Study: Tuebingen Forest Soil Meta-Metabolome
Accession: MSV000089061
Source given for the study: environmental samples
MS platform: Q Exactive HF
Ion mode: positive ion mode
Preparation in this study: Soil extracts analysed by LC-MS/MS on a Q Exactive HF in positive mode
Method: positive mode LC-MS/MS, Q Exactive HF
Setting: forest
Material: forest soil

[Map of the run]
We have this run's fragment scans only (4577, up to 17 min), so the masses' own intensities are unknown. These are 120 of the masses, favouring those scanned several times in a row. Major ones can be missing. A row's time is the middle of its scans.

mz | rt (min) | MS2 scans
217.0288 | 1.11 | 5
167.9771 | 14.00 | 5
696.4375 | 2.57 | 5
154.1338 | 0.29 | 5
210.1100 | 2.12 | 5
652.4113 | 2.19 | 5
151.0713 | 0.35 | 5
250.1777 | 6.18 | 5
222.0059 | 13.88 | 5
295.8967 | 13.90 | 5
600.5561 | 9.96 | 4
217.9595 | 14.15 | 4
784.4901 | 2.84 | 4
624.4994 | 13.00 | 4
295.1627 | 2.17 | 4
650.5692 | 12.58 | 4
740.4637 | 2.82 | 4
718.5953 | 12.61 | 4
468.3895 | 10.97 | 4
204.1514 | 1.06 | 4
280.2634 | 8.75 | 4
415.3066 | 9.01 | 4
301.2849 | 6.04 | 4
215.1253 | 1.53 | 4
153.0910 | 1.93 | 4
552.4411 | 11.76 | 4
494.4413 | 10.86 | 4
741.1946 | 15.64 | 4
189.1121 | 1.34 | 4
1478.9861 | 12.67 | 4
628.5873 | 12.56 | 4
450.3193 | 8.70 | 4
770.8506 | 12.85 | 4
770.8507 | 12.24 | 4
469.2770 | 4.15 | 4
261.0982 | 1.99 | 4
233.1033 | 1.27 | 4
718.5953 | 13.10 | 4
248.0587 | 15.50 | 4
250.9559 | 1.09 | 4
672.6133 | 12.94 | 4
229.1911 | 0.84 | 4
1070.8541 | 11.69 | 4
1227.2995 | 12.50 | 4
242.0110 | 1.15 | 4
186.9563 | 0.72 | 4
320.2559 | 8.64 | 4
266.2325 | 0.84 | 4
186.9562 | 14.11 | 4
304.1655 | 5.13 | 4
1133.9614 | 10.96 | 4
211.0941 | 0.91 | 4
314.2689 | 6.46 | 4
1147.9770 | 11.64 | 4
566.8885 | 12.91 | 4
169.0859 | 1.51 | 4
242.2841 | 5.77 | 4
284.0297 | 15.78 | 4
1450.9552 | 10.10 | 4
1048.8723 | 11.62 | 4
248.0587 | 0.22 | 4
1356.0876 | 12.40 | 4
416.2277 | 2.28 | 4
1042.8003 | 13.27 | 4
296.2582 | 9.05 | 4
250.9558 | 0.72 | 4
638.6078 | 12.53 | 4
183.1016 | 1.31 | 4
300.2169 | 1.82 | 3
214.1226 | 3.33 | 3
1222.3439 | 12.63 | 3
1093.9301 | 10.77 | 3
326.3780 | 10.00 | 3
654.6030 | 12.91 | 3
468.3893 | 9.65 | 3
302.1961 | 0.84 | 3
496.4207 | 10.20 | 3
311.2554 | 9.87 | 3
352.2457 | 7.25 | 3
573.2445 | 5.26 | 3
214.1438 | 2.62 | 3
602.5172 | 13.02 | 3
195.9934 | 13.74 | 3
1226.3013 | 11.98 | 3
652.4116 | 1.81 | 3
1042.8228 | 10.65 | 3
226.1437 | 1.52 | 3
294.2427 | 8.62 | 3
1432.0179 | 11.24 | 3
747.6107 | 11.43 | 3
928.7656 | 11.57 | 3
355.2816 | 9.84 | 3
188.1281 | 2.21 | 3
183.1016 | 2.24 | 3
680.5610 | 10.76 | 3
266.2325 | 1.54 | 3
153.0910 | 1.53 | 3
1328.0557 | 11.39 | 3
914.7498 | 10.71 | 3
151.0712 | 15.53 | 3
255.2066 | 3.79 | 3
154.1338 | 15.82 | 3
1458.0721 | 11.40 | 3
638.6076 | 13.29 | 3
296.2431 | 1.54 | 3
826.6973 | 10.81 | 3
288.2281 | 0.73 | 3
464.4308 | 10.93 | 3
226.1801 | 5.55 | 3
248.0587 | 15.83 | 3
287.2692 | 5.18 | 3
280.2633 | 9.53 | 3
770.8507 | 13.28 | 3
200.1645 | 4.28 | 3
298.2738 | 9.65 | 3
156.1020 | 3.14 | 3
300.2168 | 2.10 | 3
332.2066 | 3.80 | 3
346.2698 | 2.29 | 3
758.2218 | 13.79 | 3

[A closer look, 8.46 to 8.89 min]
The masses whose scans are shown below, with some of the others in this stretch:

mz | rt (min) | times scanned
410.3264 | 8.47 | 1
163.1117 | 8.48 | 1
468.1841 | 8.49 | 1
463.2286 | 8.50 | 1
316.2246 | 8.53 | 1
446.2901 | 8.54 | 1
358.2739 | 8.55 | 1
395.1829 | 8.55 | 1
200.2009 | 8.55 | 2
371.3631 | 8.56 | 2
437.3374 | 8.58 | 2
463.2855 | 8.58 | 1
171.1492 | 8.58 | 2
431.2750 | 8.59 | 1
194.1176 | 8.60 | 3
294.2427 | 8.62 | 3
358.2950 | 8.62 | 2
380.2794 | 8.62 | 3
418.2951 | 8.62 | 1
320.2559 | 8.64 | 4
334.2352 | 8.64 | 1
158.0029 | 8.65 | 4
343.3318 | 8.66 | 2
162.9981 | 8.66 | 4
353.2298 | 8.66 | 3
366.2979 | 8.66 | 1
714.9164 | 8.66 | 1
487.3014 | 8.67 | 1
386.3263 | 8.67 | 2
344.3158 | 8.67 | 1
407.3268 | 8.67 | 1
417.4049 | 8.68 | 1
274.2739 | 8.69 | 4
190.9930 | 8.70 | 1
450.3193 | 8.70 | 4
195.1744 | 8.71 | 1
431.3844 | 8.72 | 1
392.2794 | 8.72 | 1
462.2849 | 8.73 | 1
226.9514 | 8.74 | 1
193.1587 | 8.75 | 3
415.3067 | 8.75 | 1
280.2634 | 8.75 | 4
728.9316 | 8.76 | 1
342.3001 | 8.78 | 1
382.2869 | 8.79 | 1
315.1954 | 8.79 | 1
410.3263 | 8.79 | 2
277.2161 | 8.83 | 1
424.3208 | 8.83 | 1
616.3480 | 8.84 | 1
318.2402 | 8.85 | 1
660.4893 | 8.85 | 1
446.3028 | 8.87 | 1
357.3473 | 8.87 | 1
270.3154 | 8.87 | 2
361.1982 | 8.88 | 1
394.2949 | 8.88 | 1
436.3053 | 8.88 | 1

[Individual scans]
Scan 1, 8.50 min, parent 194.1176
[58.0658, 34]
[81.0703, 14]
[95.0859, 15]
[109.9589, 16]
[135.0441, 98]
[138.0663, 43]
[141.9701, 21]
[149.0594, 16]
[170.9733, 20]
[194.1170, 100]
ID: Likely formula C11H15NO2 ([M+H]+, ion C11H16NO2+). Confidence 0.79.
Peaks:
- 58.0658 C3H8N+
- 81.0703 C6H9+
- 95.0859 C7H11+
- 135.0441 C8H7O2+
- 149.0594 C9H9O2+
- 194.1170 C11H16NO2+ precursor

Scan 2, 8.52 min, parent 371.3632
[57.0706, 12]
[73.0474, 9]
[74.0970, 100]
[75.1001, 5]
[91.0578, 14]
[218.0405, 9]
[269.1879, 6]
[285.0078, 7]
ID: Ion formula probably C22H47N2O2+. Confidence 0.78.
Peaks:
- 57.0706 C4H9+
- 74.0970 C4H12N+

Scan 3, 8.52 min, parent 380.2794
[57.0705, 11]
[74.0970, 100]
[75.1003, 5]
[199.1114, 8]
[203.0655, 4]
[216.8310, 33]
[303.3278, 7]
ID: The ion is C22H38NO4+. A better scan would help confirm this. Confidence 0.98.
Peaks:
- 57.0705 C4H9+
- 74.0970 C4H12N+

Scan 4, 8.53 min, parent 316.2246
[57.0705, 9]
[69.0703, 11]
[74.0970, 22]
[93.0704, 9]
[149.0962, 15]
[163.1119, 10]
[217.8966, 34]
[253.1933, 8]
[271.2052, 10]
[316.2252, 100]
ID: The ion is C18H31NNaO2+. Another ion of the same compound would help confirm this. Confidence 0.97.
Peaks:
- 57.0705 C4H9+
- 69.0703 C5H9+
- 74.0970 C4H12N+
- 93.0704 C7H9+
- 149.0962 C10H13O+
- 163.1119 C11H15O+
- 316.2252 C18H31NNaO2+ precursor

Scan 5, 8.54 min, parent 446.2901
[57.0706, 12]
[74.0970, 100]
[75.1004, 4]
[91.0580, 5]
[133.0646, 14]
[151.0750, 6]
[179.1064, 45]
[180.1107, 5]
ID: The ion is C26H40NO5+. A better scan would help confirm this. Confidence 0.96.
Peaks:
- 57.0706 C4H9+
- 74.0970 C4H12N+
- 133.0646 C9H9O+
- 151.0750 C9H11O2+
- 179.1064 C11H15O2+

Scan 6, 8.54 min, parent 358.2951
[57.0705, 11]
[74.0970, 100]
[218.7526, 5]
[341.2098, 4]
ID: Ion formula probably C20H40NO4+. Confidence 0.73.
Peaks:
- 57.0705 C4H9+
- 74.0970 C4H12N+

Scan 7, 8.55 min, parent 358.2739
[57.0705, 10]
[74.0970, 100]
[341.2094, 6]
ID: Ion formula probably C23H36NO2+. Another ion of the same compound would help confirm this. Confidence 0.84.
Peaks:
- 57.0705 C4H9+
- 74.0970 C4H12N+

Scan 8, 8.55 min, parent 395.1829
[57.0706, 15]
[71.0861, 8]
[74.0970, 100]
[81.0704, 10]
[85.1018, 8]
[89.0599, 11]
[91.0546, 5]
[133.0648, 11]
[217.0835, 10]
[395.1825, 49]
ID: Small ions: 133.0648 C9H9O+, 89.0599 C4H9O2+, 85.1018 C6H13+, 81.0704 C6H9+, 74.0970 C4H12N+, 71.0861 C5H11+. No confident formula. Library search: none.

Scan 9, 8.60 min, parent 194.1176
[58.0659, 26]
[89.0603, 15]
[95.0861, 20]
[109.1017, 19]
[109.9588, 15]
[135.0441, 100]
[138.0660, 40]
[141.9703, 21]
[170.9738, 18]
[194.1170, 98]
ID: The ion is C11H16NO2+. Confidence 0.92.
Peaks:
- 58.0659 C3H8N+
- 95.0861 C7H11+
- 109.1017 C8H13+
- 135.0441 C8H7O2+
- 194.1170 C11H16NO2+ precursor

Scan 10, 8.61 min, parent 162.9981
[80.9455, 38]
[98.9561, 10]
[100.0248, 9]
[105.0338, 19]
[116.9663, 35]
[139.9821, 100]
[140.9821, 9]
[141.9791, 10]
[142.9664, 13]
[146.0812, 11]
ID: Reads as inorganic or metal-containing ion. A better scan would help confirm this. Confidence 0.78.

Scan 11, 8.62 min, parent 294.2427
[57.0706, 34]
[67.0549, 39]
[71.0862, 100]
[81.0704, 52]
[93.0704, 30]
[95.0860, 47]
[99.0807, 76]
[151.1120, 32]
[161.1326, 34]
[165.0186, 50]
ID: The ion is C18H32NO2+. Confidence 0.99.
Peaks:
- 57.0706 C4H9+
- 67.0549 C5H7+
- 71.0862 C5H11+
- 81.0704 C6H9+
- 93.0704 C7H9+
- 95.0860 C7H11+
- 99.0807 C6H11O+
- 151.1120 C10H15O+
- 161.1326 C12H17+

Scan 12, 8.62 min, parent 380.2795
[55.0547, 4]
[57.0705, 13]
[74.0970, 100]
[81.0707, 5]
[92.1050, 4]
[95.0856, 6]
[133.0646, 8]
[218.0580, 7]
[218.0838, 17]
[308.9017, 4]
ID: The ion is C22H38NO4+. Confidence 0.99.
Peaks:
- 55.0547 C4H7+
- 57.0705 C4H9+
- 74.0970 C4H12N+
- 81.0707 C6H9+
- 95.0856 C7H11+
- 133.0646 C9H9O+

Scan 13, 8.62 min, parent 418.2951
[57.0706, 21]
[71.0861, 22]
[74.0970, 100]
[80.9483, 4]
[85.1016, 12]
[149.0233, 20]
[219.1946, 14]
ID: The ion is C25H40NO4+. Confidence 0.98.
Peaks:
- 57.0706 C4H9+
- 71.0861 C5H11+
- 74.0970 C4H12N+
- 85.1016 C6H13+
- 149.0233 C8H5O3+

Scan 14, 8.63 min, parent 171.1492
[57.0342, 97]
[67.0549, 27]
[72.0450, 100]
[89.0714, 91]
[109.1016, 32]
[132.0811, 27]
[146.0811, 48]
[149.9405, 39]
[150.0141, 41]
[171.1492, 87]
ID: Likely formula C9H18N2O ([M+H]+, ion C9H19N2O+). Confidence 0.80.
Peaks:
- 57.0342 C3H5O+
- 67.0549 C5H7+
- 72.0450 C3H6NO+
- 89.0714 C3H9N2O+
- 109.1016 C8H13+
- 171.1492 C9H19N2O+ precursor

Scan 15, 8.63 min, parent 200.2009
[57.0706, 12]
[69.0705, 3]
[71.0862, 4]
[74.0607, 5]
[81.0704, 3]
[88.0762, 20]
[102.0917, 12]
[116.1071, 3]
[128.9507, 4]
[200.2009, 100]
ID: Tentatively Dodecanamide, CCCCCCCCCCCC(N)=O or a related isomer (C12H25NO, [M+H]+). Confidence 0.60.
Peaks:
- 57.0706 C4H9+
- 69.0705 C5H9+
- 71.0862 C5H11+
- 74.0607 C3H8NO+
- 81.0704 C6H9+
- 88.0762 C4H10NO+
- 102.0917 C5H12NO+
- 116.1071 C6H14NO+
- 200.2009 C12H26NO+ precursor

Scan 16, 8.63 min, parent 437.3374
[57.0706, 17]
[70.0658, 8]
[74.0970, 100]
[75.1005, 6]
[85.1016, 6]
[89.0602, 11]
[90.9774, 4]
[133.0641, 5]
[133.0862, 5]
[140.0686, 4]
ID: Ion formula probably C25H45N2O4+. Another ion of the same compound would help confirm this. Confidence 0.75.
Peaks:
- 57.0706 C4H9+
- 70.0658 C4H8N+
- 74.0970 C4H12N+
- 85.1016 C6H13+

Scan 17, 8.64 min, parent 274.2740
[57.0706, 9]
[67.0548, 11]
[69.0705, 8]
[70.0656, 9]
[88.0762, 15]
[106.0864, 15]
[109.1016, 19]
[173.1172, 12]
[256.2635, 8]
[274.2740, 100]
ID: The ion is C16H36NO2+. Confidence 1.00.
Peaks:
- 57.0706 C4H9+
- 67.0548 C5H7+
- 69.0705 C5H9+
- 109.1016 C8H13+
- 256.2635 C16H34NO+
- 274.2740 C16H36NO2+ precursor

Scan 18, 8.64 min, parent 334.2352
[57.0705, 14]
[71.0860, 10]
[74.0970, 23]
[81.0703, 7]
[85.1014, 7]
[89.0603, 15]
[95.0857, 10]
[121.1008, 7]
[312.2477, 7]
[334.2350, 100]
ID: Small ions: 95.0857 C7H11+, 89.0603 C4H9O2+, 85.1014 C6H13+, 81.0703 C6H9+, 74.0970 C4H12N+, 71.0860 C5H11+, 57.0705 C4H9+. Commonly read as 89.0603 (polyethylene glycol unit), though other structures fit. No confident formula. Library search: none.

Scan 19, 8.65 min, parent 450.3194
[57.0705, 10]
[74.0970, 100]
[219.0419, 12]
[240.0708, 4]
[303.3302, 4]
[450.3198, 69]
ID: Small ions: 74.0970 C4H12N+, 57.0705 C4H9+. No confident formula. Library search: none.

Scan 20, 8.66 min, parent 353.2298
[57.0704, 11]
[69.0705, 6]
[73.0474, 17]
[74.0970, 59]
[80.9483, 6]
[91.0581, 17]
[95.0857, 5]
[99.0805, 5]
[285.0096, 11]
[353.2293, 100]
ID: Ion formula probably C18H34NaO5+. Another ion of the same compound would help confirm this.

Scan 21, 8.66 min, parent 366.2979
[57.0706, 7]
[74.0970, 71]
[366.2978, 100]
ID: The ion is C20H41NNaO3+. Another ion of the same compound would help confirm this. Confidence 0.97.
Peaks:
- 57.0706 C4H9+
- 74.0970 C4H12N+
- 366.2978 C20H41NNaO3+ precursor

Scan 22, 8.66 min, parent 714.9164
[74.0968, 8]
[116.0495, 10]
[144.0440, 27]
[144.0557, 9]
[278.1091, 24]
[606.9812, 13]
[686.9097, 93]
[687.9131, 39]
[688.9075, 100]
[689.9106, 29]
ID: Small ions: 144.0557 C8H6N3+, 116.0495 C8H6N+, 74.0968 C4H12N+. No confident formula. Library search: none.

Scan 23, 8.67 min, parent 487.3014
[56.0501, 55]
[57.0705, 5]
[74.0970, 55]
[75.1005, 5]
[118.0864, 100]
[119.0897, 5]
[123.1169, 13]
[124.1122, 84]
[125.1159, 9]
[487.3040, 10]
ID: Candidate ion formulas, none certain: C24H43N2O8+, score 0.56. Under C24H43N2O8+: peaks explained: 124.1122 C8H14N+, 123.1169 C9H15+, 118.0864 C5H12NO2+, 74.0970 C4H12N+, 57.0705 C4H9+, 56.0501 C3H6N+. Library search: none.

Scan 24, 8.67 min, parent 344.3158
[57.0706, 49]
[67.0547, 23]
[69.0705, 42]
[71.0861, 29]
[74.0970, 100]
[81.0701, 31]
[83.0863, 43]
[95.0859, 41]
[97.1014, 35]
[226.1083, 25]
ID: The ion is C20H42NO3+. Confidence 0.99.
Peaks:
- 57.0706 C4H9+
- 67.0547 C5H7+
- 69.0705 C5H9+
- 71.0861 C5H11+
- 81.0701 C6H9+
- 83.0863 C6H11+
- 95.0859 C7H11+
- 97.1014 C7H13+

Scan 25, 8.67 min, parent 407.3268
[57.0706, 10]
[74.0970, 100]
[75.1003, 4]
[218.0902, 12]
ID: The ion is C24H43N2O3+. Another ion of the same compound would help confirm this. Confidence 0.92.
Peaks:
- 57.0706 C4H9+
- 74.0970 C4H12N+

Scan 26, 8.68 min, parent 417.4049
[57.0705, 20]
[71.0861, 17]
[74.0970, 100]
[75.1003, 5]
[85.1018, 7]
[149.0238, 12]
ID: Candidate ion formulas, none certain: C24H53N2O3+, score 0.63. Top candidate: [M+H]+ of C24H52N2O3. Under C24H53N2O3+: assigned product ions: 85.1018 C6H13+, 74.0970 C4H12N+, 71.0861 C5H11+, 57.0705 C4H9+. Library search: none.

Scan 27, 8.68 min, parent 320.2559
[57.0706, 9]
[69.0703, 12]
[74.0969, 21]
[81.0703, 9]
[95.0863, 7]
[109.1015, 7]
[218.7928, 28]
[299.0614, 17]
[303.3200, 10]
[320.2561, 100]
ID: Small ions: 109.1015 C8H13+, 95.0863 C7H11+, 81.0703 C6H9+, 74.0969 C4H12N+, 69.0703 C5H9+. No confident formula. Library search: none.

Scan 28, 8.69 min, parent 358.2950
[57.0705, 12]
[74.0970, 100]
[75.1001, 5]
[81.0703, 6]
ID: Ion formula probably C20H40NO4+. Confidence 0.73.
Peaks:
- 57.0705 C4H9+
- 74.0970 C4H12N+
- 81.0703 C6H9+

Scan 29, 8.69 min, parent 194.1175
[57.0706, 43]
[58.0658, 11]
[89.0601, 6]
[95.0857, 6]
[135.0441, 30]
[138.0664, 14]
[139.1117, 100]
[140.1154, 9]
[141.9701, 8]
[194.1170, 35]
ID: The ion is C11H16NO2+. Confidence 0.99.
Peaks:
- 57.0706 C4H9+
- 95.0857 C7H11+
- 135.0441 C8H7O2+
- 139.1117 C9H15O+
- 194.1170 C11H16NO2+ precursor

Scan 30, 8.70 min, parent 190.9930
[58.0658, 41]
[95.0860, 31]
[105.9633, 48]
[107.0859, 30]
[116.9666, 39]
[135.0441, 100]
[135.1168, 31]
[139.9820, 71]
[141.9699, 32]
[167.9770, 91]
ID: Reads as inorganic or metal-containing ion. Confidence 0.80.

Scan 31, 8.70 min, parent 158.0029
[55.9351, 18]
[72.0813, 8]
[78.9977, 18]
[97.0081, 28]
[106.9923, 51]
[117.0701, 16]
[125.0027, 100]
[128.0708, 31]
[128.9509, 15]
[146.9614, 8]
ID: No confident formula. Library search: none.

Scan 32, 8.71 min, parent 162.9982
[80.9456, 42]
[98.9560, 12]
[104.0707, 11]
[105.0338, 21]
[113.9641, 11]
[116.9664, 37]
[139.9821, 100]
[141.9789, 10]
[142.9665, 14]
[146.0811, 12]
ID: Reads as inorganic or metal-containing ion. A better scan would help confirm this. Confidence 0.78.

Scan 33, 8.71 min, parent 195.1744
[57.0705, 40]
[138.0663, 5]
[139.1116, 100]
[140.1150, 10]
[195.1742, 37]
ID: Likely formula C13H22O ([M+H]+, ion C13H23O+). Confidence 0.89.
Peaks:
- 57.0705 C4H9+
- 139.1116 C9H15O+
- 195.1742 C13H23O+ precursor

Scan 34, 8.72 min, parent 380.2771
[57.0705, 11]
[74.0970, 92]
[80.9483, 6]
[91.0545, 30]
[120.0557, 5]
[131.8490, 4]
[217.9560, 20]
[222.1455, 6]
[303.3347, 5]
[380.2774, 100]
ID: Ion formula probably C20H39NNaO4+. Another ion of the same compound would help confirm this. Confidence 0.72.
Peaks:
- 57.0705 C4H9+
- 74.0970 C4H12N+
- 91.0545 C7H7+
- 380.2774 C20H39NNaO4+ precursor

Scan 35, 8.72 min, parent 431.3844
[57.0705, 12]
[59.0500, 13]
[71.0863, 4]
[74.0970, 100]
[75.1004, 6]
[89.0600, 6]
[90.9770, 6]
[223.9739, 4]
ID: Ion formula probably C24H51N2O4+. Confidence 0.68.
Peaks:
- 57.0705 C4H9+
- 59.0500 C3H7O+
- 71.0863 C5H11+
- 74.0970 C4H12N+

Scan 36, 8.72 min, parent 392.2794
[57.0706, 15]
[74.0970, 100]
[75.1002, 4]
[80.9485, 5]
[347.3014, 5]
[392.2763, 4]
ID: Ion formula probably C23H38NO4+. Confidence 0.60.
Possible structures for C23H37NO4 [M+H]+ (probability):
- 43% CCN(CC)C(=O)C1CCC2C3CCC(=O)C(C)(CCC(=O)O)C3CCC12C
- 8% methyl 4-[11-(butylamino)-11-oxoundecoxy]benzoate, CCCCNC(=O)CCCCCCCCCCOc1ccc(C(=O)OC)cc1
- 49% other
Peaks:
- 57.0706 C4H9+
- 74.0970 C4H12N+
- 392.2763 C23H38NO4+ precursor

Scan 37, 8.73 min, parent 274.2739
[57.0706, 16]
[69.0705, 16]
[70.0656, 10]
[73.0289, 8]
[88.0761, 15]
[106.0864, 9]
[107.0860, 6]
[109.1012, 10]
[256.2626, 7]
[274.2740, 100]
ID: The ion is C16H36NO2+. Confidence 1.00.
Peaks:
- 57.0706 C4H9+
- 69.0705 C5H9+
- 73.0289 C3H5O2+
- 107.0860 C8H11+
- 109.1012 C8H13+
- 274.2740 C16H36NO2+ precursor

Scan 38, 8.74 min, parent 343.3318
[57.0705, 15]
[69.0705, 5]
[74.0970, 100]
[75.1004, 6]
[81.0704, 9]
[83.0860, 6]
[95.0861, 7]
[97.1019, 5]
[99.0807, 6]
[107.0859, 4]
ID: The ion is C20H43N2O2+. Confidence 0.97.
Peaks:
- 57.0705 C4H9+
- 69.0705 C5H9+
- 74.0970 C4H12N+
- 81.0704 C6H9+
- 83.0860 C6H11+
- 95.0861 C7H11+
- 97.1019 C7H13+
- 99.0807 C6H11O+
- 107.0859 C8H11+

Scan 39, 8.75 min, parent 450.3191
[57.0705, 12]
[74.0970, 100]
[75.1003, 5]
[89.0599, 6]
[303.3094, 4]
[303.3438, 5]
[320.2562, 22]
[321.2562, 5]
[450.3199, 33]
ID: Small ions: 89.0599 C4H9O2+, 74.0970 C4H12N+, 57.0705 C4H9+. Candidate ion formulas, none certain: C24H45NNaO5+, score 0.12. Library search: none.

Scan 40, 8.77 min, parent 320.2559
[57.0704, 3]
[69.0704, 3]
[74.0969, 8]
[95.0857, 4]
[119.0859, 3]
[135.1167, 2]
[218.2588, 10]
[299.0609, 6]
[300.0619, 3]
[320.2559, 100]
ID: Small ions: 119.0859 C9H11+, 95.0857 C7H11+, 74.0969 C4H12N+, 69.0704 C5H9+, 57.0704 C4H9+. No confident formula. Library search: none.

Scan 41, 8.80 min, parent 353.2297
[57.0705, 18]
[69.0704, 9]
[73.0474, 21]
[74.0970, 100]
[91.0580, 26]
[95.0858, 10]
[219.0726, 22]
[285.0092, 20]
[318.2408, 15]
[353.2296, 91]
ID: Ion formula probably C18H34NaO5+. Another ion of the same compound would help confirm this. Much of the strong signal is not assigned to this ion.

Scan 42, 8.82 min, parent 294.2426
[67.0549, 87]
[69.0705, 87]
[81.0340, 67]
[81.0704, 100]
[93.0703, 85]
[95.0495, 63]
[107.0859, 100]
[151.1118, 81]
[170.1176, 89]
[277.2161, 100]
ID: The ion is C18H32NO2+. Confidence 0.93.
Peaks:
- 67.0549 C5H7+
- 69.0705 C5H9+
- 81.0340 C5H5O+
- 81.0704 C6H9+
- 93.0703 C7H9+
- 95.0495 C6H7O+
- 107.0859 C8H11+
- 151.1118 C10H15O+
- 170.1176 C9H16NO2+

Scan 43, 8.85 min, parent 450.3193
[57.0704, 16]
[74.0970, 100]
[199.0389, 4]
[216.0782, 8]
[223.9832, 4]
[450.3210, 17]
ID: Small ions: 74.0970 C4H12N+, 57.0704 C4H9+. No confident formula. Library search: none.

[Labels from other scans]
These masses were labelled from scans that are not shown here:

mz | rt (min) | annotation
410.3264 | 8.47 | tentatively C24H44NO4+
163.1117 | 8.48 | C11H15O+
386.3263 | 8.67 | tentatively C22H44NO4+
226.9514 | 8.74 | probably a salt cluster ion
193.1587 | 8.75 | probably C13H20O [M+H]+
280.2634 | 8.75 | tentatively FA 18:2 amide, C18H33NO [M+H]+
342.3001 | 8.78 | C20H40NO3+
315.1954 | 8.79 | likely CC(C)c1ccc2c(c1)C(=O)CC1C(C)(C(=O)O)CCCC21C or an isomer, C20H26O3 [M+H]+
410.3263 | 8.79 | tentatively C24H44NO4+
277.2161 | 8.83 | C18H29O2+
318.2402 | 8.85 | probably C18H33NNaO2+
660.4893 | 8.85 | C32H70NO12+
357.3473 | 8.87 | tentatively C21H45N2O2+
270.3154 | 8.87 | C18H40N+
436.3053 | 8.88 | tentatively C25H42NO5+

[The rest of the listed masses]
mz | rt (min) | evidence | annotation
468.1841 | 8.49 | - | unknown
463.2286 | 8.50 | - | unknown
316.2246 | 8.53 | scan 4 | probably C18H31NNaO2+
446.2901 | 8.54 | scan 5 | probably C26H40NO5+
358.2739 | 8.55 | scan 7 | tentatively C23H36NO2+
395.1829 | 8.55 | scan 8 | unknown
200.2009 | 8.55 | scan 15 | tentatively Dodecanamide or an isomer, C12H25NO [M+H]+, usually a lab contaminant
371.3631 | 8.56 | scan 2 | tentatively C22H47N2O2+
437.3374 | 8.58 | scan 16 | tentatively C25H45N2O4+
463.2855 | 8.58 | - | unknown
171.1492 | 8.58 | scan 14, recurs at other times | probably C9H18N2O [M+H]+ (perhaps background, or a peak's tail)
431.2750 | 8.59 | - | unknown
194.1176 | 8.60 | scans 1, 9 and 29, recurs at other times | probably C11H15NO2 [M+H]+ (perhaps background, or a peak's tail)
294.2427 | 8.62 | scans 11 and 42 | C18H32NO2+
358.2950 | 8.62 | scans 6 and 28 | tentatively C20H40NO4+
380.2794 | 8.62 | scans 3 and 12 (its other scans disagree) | probably C22H38NO4+
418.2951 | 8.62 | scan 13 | C25H40NO4+
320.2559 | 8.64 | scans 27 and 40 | unknown
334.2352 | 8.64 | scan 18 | unknown
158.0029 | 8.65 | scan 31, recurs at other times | unknown (perhaps background, or a peak's tail)
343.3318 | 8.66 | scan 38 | C20H43N2O2+
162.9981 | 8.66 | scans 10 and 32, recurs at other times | probably an inorganic or metal-containing ion (perhaps background, or a peak's tail)
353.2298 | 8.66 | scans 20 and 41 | tentatively C18H34NaO5+
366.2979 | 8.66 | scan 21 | probably C20H41NNaO3+
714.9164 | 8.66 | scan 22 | unknown
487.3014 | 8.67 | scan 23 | unknown
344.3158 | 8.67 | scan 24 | C20H42NO3+
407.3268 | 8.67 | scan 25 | probably C24H43N2O3+
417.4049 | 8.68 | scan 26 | unknown
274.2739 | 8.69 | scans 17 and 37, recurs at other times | C16H36NO2+ (perhaps background, or a peak's tail)
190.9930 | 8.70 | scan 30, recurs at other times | probably an inorganic or metal-containing ion (perhaps background, or a peak's tail)
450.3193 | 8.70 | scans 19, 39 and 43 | unknown
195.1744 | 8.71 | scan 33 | probably C13H22O [M+H]+
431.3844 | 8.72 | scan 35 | tentatively C24H51N2O4+
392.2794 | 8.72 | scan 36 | tentatively C23H38NO4+
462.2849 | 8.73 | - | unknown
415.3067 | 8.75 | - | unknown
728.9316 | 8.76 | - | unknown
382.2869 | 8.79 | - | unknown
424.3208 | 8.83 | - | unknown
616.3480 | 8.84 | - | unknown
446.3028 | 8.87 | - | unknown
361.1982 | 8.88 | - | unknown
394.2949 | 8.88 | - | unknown